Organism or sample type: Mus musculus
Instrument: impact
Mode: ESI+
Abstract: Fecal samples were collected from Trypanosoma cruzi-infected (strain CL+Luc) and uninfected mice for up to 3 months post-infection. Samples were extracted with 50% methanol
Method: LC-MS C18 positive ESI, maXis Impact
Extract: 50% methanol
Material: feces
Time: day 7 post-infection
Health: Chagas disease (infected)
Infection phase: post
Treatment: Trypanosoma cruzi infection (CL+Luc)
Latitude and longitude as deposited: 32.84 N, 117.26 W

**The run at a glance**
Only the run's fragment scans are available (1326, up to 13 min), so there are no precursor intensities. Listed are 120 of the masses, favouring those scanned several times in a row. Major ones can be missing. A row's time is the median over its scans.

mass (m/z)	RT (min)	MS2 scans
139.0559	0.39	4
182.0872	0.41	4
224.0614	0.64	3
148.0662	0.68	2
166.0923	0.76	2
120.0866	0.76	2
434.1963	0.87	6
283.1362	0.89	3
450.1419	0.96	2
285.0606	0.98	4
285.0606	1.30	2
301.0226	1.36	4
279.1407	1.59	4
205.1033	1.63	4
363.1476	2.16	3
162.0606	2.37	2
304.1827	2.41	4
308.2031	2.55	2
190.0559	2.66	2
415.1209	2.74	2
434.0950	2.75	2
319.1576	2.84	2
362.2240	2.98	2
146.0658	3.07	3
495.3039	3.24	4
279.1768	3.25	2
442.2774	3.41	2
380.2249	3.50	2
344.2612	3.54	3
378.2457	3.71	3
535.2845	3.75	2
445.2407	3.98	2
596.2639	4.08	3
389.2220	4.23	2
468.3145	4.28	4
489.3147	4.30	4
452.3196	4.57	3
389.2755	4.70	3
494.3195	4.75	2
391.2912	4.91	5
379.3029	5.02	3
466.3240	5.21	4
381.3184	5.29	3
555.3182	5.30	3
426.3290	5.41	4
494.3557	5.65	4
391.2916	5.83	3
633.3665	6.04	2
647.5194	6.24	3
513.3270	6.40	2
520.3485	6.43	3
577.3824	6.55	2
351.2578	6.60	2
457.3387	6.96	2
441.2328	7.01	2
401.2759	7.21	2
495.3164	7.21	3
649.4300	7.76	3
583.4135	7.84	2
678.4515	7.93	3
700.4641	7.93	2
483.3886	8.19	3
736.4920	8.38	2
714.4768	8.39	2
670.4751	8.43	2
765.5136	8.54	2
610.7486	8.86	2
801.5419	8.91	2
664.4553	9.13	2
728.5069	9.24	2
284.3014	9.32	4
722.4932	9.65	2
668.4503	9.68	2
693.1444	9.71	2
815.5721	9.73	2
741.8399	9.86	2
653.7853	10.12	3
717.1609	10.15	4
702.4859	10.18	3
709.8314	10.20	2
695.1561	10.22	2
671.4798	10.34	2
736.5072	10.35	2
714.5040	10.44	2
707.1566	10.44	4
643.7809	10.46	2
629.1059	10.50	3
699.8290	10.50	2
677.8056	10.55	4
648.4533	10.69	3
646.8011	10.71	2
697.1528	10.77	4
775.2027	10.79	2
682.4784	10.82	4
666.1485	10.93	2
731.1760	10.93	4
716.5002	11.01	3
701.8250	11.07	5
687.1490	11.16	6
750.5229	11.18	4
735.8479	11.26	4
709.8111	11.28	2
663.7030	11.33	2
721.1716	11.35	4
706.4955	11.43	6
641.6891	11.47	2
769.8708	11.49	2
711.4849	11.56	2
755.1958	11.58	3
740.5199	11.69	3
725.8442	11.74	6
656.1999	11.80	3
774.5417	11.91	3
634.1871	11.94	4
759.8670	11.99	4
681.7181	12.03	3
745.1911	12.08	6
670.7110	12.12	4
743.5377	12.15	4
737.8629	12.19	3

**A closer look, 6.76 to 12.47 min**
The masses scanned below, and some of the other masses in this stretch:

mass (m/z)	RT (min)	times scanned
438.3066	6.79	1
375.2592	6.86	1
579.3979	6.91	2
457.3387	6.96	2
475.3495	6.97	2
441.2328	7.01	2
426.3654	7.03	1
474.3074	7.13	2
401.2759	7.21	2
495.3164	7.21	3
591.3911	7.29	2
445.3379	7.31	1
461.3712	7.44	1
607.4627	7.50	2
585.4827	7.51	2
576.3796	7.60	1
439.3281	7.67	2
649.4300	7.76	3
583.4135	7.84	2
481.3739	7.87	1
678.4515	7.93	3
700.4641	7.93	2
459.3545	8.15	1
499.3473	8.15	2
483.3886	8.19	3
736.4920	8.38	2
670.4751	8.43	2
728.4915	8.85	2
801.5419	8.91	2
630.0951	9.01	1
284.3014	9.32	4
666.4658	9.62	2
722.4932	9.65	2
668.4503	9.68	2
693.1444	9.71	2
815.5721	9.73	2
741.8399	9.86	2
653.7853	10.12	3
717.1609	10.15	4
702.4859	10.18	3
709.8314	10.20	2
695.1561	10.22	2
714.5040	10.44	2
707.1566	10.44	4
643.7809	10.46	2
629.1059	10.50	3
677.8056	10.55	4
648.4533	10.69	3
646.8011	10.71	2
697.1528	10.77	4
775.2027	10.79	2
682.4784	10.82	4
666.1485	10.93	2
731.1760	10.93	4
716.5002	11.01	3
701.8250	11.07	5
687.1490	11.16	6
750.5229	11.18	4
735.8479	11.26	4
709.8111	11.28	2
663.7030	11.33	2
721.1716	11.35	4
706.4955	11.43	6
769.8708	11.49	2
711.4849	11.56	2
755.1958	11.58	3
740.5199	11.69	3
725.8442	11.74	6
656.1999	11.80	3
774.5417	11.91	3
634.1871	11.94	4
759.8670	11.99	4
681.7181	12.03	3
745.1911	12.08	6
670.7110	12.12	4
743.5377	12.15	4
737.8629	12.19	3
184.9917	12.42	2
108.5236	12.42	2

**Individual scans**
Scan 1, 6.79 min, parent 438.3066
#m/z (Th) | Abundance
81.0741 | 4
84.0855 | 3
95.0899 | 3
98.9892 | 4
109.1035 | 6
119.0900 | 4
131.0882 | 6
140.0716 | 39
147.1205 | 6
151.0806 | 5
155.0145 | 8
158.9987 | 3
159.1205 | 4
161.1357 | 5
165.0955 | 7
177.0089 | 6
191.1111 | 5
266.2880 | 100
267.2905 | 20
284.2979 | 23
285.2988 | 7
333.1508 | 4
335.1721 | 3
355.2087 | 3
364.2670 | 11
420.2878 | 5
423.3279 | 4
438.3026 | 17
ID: Formula candidates: C25H44NO3S+ 0.65. Top candidate: [M+H]+ of C25H43NO3S. If C25H44NO3S+: assigned ions: 364.2670 C22H38NOS+, 284.2979 C18H38NO+, 266.2880 C18H36N+, 165.0955 C7H17O2S+, 147.1205 C8H19S+, 140.0716 C7H10NO2+. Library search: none.

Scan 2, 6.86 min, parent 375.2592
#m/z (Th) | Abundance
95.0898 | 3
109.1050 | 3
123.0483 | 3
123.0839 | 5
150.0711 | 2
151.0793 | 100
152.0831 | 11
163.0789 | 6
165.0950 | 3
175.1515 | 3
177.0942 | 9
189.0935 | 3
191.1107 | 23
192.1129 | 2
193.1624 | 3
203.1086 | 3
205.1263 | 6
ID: Formula candidates: C20H39O4S+ 0.20. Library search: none.

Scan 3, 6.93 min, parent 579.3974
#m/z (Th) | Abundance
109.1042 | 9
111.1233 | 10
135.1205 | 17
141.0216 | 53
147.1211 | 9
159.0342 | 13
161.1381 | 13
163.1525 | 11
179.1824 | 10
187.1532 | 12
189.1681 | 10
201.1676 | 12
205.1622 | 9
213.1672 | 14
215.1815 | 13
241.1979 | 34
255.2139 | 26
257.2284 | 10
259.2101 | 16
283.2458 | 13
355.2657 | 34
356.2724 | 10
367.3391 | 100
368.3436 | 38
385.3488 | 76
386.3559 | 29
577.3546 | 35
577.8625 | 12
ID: Best ion formula, uncertain: C33H55O8+. A better scan would help confirm this. Confidence 0.78.

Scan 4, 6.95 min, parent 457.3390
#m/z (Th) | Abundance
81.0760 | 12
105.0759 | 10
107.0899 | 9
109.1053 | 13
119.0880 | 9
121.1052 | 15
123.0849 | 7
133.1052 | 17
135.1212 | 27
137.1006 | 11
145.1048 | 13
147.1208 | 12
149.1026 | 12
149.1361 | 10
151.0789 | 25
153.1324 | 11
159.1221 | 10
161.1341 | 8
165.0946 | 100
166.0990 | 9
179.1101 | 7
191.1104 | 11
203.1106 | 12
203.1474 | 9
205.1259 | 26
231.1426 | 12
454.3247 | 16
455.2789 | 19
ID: Best ion formula, uncertain: C23H45N4O5+. The call may need more than this one scan. Much of the strong signal is not assigned to this ion.

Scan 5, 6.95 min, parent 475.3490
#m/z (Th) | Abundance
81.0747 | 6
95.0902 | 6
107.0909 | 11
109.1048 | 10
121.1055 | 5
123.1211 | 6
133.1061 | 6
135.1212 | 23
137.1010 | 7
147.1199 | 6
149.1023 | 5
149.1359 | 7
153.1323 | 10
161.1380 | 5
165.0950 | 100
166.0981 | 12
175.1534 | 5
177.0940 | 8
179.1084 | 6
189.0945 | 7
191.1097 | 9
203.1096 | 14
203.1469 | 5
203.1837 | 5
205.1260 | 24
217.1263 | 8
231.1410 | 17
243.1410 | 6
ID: Best ion formula, uncertain: C29H47O5+. Another ion of the same compound would help confirm this. Much of the strong signal is not assigned to this ion.

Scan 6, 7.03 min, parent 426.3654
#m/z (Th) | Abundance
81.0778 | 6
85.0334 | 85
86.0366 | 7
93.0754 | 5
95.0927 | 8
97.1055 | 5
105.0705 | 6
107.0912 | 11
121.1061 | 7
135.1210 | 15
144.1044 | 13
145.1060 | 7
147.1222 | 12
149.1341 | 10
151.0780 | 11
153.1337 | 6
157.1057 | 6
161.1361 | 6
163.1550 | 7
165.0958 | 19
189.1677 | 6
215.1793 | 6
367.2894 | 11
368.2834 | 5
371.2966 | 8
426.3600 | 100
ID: Precursor loses C3H9N to 367.2894. Low-mass fragments fit 163.1550 C6H19N4O+, 149.1341 C11H17+, 105.0705 C8H9+. No confident formula. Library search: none.

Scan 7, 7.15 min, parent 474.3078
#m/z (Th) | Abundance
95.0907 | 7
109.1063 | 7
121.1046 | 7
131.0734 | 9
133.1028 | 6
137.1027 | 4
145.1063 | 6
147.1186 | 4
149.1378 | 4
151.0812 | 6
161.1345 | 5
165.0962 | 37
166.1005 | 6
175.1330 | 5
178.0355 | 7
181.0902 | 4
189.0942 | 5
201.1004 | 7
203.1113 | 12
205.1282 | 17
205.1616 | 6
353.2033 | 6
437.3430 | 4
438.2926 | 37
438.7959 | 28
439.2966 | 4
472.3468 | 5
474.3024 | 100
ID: Low-mass fragments fit 161.1345 C12H17+, 147.1186 C11H15+, 133.1028 C10H13+. No confident formula. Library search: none.

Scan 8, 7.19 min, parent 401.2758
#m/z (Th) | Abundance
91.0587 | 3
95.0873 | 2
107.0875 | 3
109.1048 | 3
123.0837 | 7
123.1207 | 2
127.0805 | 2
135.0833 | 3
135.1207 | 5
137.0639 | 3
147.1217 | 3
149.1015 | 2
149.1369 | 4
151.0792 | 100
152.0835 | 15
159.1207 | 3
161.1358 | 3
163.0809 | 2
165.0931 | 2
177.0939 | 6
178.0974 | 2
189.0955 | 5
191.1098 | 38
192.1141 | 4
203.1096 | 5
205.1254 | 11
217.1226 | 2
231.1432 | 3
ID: Formula candidates: C22H41O4S+ 0.08. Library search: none.

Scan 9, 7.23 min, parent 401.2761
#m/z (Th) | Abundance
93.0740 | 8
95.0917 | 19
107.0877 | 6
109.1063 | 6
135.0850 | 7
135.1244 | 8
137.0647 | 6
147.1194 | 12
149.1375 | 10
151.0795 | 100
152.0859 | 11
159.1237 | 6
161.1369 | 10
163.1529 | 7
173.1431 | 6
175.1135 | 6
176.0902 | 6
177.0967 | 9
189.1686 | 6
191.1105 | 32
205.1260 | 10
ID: Low-mass fragments fit 159.1237 C6H15N4O+, 107.0877 C8H11+. No confident formula. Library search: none.

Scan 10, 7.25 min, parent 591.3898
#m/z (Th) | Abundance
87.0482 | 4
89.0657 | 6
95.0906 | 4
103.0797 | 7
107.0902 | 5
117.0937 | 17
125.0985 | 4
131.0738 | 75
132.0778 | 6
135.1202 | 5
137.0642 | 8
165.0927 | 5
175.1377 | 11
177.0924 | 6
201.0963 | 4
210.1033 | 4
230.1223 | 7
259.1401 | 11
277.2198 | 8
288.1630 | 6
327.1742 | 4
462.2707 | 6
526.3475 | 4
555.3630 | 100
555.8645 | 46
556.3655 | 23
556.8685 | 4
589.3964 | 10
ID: Best ion formula, uncertain: C34H55O8+. A better scan would help confirm this.

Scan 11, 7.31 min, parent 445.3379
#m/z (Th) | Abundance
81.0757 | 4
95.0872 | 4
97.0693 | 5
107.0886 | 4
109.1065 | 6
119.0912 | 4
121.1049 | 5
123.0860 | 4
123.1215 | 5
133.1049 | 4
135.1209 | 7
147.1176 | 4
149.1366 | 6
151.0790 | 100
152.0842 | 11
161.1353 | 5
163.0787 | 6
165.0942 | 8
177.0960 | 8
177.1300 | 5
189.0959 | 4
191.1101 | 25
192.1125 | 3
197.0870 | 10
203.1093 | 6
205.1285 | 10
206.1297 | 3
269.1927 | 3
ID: Best ion formula, uncertain: C28H45O4+. A better scan would help confirm this. Much of the strong signal is not assigned to this ion.

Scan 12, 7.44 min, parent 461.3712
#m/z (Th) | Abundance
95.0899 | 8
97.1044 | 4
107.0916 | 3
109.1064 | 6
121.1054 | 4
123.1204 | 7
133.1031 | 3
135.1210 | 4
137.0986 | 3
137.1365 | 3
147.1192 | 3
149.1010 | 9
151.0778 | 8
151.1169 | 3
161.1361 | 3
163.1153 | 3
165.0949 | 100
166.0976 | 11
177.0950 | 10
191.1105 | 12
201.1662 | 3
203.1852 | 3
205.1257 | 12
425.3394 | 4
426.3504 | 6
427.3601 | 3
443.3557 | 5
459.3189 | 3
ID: Best ion formula, uncertain: C28H49N2O3+. Much of the strong signal is not assigned to this ion.

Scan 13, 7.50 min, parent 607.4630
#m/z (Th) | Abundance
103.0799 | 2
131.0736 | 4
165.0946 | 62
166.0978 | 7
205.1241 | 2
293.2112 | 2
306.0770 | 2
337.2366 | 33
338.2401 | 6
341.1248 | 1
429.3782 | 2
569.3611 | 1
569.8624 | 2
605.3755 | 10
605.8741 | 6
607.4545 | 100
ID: Best ion formula, uncertain: C34H64NaO7+. A better scan would help confirm this.

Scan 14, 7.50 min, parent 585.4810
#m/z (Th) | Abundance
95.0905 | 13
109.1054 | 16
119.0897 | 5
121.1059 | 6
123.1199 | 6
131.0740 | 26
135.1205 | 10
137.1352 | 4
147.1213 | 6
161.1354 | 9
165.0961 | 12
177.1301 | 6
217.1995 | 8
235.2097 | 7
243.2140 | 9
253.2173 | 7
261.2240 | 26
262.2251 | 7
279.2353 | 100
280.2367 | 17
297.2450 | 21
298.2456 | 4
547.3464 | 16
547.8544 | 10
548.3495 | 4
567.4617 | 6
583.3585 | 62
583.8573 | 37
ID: Best ion formula, uncertain: C34H65O7+. A better scan would help confirm this. Much of the strong signal is not assigned to this ion.

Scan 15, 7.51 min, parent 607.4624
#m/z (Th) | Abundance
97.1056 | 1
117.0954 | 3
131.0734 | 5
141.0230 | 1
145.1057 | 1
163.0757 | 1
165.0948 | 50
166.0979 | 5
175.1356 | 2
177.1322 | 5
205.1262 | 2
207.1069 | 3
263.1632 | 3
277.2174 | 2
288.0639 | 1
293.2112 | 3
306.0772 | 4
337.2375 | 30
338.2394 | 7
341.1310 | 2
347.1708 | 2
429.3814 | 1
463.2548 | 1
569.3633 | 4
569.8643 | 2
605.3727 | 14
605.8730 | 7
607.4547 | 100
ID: Best ion formula, uncertain: C34H64NaO7+. A better scan would help confirm this.

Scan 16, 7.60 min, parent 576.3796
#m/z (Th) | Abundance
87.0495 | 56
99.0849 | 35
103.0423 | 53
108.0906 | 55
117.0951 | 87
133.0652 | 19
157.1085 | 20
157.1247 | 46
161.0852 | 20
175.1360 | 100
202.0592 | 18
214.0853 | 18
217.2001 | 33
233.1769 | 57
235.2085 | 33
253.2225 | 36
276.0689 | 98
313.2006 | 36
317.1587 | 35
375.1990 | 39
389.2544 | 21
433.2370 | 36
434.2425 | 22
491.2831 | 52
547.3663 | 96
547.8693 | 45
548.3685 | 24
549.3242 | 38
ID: Low-mass fragments fit 157.1247 C9H17O2+. No confident formula. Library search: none.

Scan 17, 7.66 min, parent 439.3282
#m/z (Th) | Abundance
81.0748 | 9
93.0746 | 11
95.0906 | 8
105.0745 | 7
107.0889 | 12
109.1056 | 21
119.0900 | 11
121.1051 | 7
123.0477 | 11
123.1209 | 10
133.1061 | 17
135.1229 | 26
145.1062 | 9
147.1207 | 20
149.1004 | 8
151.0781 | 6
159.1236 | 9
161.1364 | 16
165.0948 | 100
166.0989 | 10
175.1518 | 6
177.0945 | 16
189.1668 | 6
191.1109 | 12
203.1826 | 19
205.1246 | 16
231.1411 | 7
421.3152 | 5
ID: Low-mass fragments fit 159.1236 C6H15N4O+. Formula candidates: C26H47O3S+ 0.08. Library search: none.

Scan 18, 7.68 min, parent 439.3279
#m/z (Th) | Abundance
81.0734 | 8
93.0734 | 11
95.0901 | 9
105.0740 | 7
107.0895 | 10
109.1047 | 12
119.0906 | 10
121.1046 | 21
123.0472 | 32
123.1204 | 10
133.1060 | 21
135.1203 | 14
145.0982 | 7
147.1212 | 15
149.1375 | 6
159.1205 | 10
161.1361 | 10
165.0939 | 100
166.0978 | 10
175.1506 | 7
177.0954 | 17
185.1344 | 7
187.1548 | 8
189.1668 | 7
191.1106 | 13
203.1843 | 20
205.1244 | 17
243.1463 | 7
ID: Formula candidates: C26H47O3S+ 0.12. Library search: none.

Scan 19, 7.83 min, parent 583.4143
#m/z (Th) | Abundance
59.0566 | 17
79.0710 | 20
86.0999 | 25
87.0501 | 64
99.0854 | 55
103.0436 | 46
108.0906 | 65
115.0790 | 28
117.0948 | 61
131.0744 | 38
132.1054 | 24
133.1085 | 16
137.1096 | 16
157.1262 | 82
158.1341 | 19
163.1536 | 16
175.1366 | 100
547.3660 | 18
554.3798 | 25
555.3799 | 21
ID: Precursor loses C2H4 to 555.3799. Low-mass fragments fit 137.1096 C8H13N2+. No confident formula. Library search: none.

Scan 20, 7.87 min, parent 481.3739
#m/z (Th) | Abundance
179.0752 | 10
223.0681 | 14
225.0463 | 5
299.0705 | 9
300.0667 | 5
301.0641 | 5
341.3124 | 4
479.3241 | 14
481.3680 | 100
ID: Likely siloxane background ion. Confidence 0.95.

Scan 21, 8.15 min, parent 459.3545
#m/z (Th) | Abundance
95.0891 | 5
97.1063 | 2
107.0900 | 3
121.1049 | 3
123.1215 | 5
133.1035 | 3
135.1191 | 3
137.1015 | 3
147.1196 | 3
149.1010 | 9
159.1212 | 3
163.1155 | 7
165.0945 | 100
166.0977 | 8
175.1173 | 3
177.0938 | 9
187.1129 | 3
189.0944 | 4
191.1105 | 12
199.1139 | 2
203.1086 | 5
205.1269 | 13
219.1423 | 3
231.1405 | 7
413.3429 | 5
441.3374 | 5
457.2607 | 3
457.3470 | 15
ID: Formula candidates: C26H51O4S+ 0.08. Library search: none.

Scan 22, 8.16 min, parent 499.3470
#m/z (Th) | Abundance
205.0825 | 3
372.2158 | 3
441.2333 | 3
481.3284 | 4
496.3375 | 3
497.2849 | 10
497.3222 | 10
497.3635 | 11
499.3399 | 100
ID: Best ion formula, uncertain: C29H48NaO5+. A better scan would help confirm this.

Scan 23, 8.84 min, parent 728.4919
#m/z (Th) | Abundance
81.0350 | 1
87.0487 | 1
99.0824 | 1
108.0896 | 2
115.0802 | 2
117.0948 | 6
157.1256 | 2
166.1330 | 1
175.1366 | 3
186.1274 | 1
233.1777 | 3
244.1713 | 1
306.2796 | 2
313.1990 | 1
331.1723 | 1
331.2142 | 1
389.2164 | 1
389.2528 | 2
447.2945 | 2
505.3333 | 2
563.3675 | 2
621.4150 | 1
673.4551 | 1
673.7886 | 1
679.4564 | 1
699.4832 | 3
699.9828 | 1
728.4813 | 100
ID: Low-mass fragments fit 99.0824 C6H11O+, 81.0350 C5H5O+. No confident formula. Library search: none.

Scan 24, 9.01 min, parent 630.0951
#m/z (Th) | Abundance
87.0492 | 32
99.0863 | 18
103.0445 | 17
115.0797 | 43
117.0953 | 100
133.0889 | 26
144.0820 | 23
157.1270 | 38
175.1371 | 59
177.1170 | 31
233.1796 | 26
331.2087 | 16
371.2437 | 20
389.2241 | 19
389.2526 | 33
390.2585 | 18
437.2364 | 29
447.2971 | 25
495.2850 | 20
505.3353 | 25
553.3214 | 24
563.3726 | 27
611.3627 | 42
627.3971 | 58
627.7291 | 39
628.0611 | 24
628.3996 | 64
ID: Likely siloxane background ion. A better scan would help confirm this. Confidence 0.89.

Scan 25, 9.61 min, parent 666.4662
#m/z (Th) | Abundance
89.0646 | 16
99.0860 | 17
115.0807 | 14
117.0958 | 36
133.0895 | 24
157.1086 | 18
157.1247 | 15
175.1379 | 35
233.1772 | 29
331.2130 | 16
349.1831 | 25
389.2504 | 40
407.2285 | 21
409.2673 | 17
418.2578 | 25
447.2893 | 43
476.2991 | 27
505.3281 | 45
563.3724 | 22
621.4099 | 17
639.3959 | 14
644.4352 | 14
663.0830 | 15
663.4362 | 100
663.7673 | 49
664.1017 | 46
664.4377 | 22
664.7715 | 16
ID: Precursor loses C2H7N to 621.4099. Low-mass fragments fit 157.1247 C9H17O2+. No confident formula. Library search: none.

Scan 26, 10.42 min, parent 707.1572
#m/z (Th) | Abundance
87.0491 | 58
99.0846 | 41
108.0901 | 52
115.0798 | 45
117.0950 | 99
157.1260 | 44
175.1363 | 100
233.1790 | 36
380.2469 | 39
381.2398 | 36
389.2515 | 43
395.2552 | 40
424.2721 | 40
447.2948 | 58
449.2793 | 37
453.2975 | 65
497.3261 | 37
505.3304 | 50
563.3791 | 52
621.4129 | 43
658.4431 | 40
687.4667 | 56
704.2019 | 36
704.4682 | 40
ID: Formula only (level 4): C29H36BrF3N6O4, [M+K]+.

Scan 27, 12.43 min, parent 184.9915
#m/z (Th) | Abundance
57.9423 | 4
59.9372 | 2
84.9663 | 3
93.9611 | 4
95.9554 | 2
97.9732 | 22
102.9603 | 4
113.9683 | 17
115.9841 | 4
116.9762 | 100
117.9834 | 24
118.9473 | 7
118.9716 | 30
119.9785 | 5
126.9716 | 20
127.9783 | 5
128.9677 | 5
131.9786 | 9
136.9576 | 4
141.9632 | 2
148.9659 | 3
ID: Likely inorganic or metal-containing ion. Confidence 0.80.

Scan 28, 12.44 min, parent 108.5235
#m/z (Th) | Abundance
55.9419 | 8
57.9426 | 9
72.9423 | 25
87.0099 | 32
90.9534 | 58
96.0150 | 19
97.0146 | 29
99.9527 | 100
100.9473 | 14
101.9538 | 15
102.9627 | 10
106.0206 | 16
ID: Likely inorganic or metal-containing ion. Confidence 0.80.

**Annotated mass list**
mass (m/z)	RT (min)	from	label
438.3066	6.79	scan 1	unknown
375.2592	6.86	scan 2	unknown
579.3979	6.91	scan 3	tentatively C33H55O8+
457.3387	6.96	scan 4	tentatively C23H45N4O5+ (the spectrum may be mixed)
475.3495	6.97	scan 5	tentatively C29H47O5+ (the spectrum may be mixed)
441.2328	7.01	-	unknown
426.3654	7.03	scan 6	unknown
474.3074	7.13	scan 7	unknown
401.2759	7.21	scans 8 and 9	unknown
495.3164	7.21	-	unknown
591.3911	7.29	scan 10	tentatively C34H55O8+
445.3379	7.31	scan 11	tentatively C28H45O4+ (the spectrum may be mixed)
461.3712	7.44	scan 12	tentatively C28H49N2O3+ (the spectrum may be mixed)
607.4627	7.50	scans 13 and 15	tentatively C34H64NaO7+
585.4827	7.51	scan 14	tentatively C34H65O7+ (the spectrum may be mixed)
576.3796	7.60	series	likely a PEG-type polymer or detergent, in a series 44.026 Da apart in neutral mass
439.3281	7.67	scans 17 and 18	unknown
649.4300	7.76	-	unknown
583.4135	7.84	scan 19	unknown
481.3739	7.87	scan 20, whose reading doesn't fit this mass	unknown
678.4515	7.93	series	likely a PEG-type polymer or detergent, in a series 44.026 Da apart in neutral mass
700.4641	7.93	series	likely a PEG-type polymer or detergent, in a series 44.026 Da apart in neutral mass
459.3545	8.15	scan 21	unknown
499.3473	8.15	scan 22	tentatively C29H48NaO5+
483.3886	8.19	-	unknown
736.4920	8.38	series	likely a PEG-type polymer or detergent, in a series 44.026 Da apart in neutral mass
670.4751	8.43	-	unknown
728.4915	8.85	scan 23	unknown
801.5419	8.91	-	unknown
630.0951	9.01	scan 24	probably a siloxane background ion
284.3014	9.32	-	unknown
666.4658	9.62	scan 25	unknown
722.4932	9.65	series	likely a PEG-type polymer or detergent, in a series 44.026 Da apart in neutral mass
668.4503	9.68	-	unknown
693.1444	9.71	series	likely a PEG-type polymer or detergent, in a series 44.026 Da apart in neutral mass
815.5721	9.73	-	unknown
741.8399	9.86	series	likely a PEG-type polymer or detergent, in a series 44.026 Da apart in neutral mass
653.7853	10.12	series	likely a PEG-type polymer or detergent, in a series 44.026 Da apart in neutral mass
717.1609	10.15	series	likely a PEG-type polymer or detergent, in a series 44.026 Da apart in neutral mass
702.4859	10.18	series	likely a PEG-type polymer or detergent, in a series 44.026 Da apart in neutral mass
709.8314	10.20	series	likely a PEG-type polymer or detergent, in a series 44.026 Da apart in neutral mass
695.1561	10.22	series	likely a PEG-type polymer or detergent, in a series 44.026 Da apart in neutral mass
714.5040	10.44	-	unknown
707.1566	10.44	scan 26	probably C29H36BrF3N6O4 [M+K]+
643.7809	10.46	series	likely a PEG-type polymer or detergent, in a series 44.026 Da apart in neutral mass
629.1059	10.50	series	likely a PEG-type polymer or detergent, in a series 44.026 Da apart in neutral mass
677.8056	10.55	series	likely a PEG-type polymer or detergent, in a series 44.026 Da apart in neutral mass
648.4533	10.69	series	likely a PEG-type polymer or detergent, in a series 44.026 Da apart in neutral mass
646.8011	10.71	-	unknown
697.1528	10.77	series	likely a PEG-type polymer or detergent, in a series 44.026 Da apart in neutral mass
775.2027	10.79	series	likely a PEG-type polymer or detergent, in a series 44.026 Da apart in neutral mass
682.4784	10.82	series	likely a PEG-type polymer or detergent, in a series 44.026 Da apart in neutral mass
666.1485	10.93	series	likely a PEG-type polymer or detergent, in a series 44.026 Da apart in neutral mass
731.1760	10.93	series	likely a PEG-type polymer or detergent, in a series 44.026 Da apart in neutral mass
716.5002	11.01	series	likely a PEG-type polymer or detergent, in a series 44.026 Da apart in neutral mass
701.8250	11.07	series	likely a PEG-type polymer or detergent, in a series 44.026 Da apart in neutral mass
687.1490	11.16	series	likely a PEG-type polymer or detergent, in a series 44.026 Da apart in neutral mass
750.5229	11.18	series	likely a PEG-type polymer or detergent, in a series 44.026 Da apart in neutral mass
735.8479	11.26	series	likely a PEG-type polymer or detergent, in a series 44.026 Da apart in neutral mass
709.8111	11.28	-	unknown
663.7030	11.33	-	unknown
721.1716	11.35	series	likely a PEG-type polymer or detergent, in a series 44.026 Da apart in neutral mass
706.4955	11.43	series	likely a PEG-type polymer or detergent, in a series 44.026 Da apart in neutral mass
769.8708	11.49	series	likely a PEG-type polymer or detergent, in a series 44.026 Da apart in neutral mass
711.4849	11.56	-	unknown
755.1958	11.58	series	likely a PEG-type polymer or detergent, in a series 44.026 Da apart in neutral mass
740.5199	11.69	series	likely a PEG-type polymer or detergent, in a series 44.026 Da apart in neutral mass
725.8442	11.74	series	likely a PEG-type polymer or detergent, in a series 44.026 Da apart in neutral mass
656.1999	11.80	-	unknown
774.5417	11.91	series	likely a PEG-type polymer or detergent, in a series 44.026 Da apart in neutral mass
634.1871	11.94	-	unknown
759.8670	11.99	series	likely a PEG-type polymer or detergent, in a series 44.026 Da apart in neutral mass
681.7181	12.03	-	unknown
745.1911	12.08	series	likely a PEG-type polymer or detergent, in a series 44.026 Da apart in neutral mass
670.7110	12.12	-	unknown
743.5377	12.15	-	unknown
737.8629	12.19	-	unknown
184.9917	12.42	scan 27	probably an inorganic or metal-containing ion
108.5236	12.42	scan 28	probably an inorganic or metal-containing ion